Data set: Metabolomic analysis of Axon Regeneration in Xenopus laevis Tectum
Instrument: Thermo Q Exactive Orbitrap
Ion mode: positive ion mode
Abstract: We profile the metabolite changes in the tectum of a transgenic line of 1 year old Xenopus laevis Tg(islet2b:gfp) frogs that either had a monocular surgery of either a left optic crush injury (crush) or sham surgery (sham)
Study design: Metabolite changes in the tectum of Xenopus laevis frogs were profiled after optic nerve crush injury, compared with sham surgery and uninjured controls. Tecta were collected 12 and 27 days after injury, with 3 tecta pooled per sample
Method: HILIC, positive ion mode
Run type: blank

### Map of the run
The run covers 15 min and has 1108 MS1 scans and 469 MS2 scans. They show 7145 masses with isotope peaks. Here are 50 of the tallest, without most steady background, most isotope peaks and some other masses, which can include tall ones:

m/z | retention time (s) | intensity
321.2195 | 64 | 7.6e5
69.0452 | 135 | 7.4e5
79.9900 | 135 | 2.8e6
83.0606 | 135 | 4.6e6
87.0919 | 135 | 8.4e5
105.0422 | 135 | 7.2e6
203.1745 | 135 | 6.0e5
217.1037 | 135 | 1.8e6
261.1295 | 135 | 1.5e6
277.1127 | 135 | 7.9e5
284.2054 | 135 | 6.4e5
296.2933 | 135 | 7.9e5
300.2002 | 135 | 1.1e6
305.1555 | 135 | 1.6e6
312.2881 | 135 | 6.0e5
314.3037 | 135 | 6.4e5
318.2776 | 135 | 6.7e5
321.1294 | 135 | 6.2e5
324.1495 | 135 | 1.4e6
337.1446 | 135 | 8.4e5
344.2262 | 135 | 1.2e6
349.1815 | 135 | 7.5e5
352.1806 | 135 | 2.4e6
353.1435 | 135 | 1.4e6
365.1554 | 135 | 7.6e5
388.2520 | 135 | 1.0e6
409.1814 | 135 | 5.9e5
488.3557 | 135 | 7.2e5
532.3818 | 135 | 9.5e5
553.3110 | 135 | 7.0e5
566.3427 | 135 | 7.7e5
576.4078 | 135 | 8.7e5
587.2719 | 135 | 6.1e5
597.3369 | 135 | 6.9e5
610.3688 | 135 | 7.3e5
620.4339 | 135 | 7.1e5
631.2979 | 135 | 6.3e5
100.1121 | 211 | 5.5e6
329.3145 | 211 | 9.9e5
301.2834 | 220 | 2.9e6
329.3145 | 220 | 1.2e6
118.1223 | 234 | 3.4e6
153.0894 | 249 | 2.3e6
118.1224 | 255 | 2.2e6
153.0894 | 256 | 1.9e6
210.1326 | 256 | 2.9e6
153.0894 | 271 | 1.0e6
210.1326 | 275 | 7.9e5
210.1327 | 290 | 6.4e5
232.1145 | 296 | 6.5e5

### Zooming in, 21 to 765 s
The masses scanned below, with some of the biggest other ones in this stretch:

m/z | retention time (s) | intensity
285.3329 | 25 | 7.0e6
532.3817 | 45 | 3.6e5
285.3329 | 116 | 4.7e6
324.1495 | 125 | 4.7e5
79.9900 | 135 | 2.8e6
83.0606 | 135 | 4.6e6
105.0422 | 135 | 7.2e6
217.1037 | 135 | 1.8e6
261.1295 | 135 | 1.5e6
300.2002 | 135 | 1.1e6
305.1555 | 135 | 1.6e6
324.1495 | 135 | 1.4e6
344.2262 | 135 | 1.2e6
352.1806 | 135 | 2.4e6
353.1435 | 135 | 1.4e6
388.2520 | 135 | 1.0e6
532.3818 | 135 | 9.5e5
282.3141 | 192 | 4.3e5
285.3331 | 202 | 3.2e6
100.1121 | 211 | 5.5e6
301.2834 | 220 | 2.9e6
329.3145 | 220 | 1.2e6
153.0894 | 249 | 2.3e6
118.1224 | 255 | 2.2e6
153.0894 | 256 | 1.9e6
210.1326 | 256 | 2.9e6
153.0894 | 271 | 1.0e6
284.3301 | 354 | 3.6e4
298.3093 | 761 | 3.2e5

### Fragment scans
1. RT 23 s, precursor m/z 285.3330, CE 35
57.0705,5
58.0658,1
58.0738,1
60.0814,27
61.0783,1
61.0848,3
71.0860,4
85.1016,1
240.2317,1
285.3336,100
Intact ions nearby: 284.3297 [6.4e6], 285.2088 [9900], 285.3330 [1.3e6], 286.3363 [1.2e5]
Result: C19H42N+; most likely C19H42N as [M]+. No structure assigned. Likely class: Organonitrogen compounds. The selected precursor is its M+1 isotope peak.

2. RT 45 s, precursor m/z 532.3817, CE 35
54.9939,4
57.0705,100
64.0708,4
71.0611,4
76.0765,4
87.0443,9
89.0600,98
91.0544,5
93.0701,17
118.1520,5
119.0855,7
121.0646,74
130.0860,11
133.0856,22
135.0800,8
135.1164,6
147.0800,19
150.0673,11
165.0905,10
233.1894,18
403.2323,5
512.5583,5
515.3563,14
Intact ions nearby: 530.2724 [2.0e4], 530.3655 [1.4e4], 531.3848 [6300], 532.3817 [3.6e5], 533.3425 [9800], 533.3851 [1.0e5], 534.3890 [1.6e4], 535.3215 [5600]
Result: [M+NH4]+ of C28H50O8; a weak lead is CC(C)(C)CC(C)(C)c1ccc(OCCOCCOCCOCCOCCOCCOCCO)cc1 or something close to it. Likely class: Benzene and substituted derivatives.
Structure candidates for C28H50O8 [M+NH4]+, most likely first: CC(C)(C)CC(C)(C)c1ccc(OCCOCCOCCOCCOCCOCCOCCO)cc1, p=43% | other, p=57%
Peak assignments: 57.0705: C4H9+ | 87.0443: C4H7O2+ | 91.0544: C7H7+ | 93.0701: C7H9+ | 119.0855: C9H11+ | 121.0646: C8H9O+ | 135.0800: C9H11O+ | 135.1164: C10H15+ | 147.0800: C10H11O+ | 150.0673: C9H10O2+• | 165.0905: C10H13O2+ | 233.1894: C16H25O+ | 403.2323: C20H35O8+ | 515.3563: C28H51O8+

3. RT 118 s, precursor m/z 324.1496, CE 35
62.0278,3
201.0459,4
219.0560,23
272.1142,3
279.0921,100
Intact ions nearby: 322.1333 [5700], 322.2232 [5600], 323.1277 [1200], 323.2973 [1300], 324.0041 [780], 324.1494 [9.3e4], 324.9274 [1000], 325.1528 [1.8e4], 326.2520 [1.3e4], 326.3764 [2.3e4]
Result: Tentative composition C20H23NOP+.
Peak assignments: 279.0921: C18H16OP+

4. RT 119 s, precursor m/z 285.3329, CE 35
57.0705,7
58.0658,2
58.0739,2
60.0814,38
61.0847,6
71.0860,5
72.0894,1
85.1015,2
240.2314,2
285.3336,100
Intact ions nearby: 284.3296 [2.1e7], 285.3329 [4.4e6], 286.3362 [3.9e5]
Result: Tentative composition C19H42N+. The selected precursor is its M+1 isotope peak.

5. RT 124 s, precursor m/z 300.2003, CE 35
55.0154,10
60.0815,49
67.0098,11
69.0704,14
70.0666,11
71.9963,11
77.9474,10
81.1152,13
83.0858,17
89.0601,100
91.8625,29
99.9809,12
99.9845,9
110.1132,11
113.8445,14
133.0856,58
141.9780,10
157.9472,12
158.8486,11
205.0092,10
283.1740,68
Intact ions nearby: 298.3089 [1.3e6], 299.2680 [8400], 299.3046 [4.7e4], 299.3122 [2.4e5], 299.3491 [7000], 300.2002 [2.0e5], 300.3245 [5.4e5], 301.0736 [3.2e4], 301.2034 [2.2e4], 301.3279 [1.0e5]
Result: Composition C12H30NO7+; not identified further. Likely class: Organooxygen compounds. This scan alone may not settle the call. The spectrum may be mixed.
Peak assignments: 69.0704: C5H9+ | 83.0858: C6H11+ | 89.0601: C4H9O2+ | 133.0856: C6H13O3+ | 283.1740: C12H27O7+

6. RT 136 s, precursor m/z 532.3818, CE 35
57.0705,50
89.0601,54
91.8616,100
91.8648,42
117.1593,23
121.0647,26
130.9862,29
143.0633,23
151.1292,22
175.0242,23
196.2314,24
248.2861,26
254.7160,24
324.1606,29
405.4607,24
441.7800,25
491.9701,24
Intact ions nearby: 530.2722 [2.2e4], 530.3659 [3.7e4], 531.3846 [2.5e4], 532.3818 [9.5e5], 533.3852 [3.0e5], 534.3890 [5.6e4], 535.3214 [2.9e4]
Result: Formula: undetermined. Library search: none.

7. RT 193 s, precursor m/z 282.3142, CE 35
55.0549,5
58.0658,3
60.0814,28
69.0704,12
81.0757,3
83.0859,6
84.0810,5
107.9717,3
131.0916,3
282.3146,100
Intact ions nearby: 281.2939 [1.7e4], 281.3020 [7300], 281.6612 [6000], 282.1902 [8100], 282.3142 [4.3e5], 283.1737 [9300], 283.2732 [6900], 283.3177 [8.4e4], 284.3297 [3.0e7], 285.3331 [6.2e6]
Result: C19H40N+; most likely C19H40N as [M]+. No structure assigned. Likely class: Organonitrogen compounds.
Peak assignments: 55.0549: C4H7+ | 58.0658: C3H8N+ | 60.0814: C3H10N+ | 69.0704: C5H9+ | 83.0859: C6H11+ | 84.0810: C5H10N+ | 282.3146: C19H40N+ precursor

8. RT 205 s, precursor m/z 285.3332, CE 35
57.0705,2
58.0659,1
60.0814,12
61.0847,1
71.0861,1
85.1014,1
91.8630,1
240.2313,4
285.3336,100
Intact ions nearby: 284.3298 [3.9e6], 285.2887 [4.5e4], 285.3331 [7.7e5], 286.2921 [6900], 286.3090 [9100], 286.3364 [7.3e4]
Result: C19H42N+; most likely C19H42N as [M]+. No structure assigned. Likely class: Organonitrogen compounds. The selected precursor is its M+1 isotope peak.

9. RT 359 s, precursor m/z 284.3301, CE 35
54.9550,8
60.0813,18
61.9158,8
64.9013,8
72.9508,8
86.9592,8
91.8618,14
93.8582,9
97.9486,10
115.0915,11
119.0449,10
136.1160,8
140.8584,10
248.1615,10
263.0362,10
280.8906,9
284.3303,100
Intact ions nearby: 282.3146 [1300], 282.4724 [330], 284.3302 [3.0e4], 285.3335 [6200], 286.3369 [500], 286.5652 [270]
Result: Tentative composition C19H42N+.

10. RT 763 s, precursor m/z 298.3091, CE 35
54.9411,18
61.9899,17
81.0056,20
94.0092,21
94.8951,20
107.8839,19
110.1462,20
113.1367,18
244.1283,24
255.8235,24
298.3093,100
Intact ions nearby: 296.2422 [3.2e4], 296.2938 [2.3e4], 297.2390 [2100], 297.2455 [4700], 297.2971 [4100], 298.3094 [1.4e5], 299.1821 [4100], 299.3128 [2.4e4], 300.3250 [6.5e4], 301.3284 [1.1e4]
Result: Tentative composition C19H40NO+. This scan alone may not settle the call. Much of the strong signal is not assigned to this ion.

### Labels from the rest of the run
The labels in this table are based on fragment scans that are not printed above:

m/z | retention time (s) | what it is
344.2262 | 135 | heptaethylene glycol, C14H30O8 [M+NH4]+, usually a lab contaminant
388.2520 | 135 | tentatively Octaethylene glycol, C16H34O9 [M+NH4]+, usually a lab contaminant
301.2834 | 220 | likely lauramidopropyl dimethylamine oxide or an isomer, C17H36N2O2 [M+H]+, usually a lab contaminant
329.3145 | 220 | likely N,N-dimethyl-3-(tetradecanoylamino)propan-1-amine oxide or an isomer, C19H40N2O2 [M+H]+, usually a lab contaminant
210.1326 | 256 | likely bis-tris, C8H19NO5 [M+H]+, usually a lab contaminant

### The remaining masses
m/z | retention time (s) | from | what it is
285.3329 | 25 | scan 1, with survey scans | probably an isotope peak of 284.3295
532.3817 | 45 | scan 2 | tentatively CC(C)(C)CC(C)(C)c1ccc(OCCOCCOCCOCCOCCOCCOCCO)cc1 or an isomer, C28H50O8 [M+NH4]+, usually a lab contaminant
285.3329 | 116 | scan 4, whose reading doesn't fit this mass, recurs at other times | not assigned (perhaps background, or a peak's tail)
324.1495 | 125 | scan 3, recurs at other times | tentatively C20H23NOP+ (perhaps background, or a peak's tail)
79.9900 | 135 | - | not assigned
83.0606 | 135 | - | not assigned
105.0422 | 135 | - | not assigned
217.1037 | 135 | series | likely an ethoxylated polymer, in a series with steps of C2H4O
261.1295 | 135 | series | likely an ethoxylated polymer, in a series with steps of C2H4O
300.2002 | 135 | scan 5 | probably C12H30NO7+ (the spectrum may be mixed)
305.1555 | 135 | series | likely an ethoxylated polymer, in a series with steps of C2H4O
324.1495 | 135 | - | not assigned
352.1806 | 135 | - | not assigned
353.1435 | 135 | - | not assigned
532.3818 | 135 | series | likely an ethoxylated polymer, in a series with steps of C2H4O
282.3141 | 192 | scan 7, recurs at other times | probably C19H40N [M]+ (perhaps background, or a peak's tail)
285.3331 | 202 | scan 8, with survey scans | probably an isotope peak of 284.3297
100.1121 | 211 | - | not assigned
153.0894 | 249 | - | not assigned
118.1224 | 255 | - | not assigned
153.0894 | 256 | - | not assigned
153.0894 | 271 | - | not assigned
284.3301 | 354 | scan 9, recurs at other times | tentatively C19H42N+ (perhaps background, or a peak's tail)
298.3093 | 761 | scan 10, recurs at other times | tentatively C19H40NO+ (the spectrum may be mixed) (perhaps background, or a peak's tail)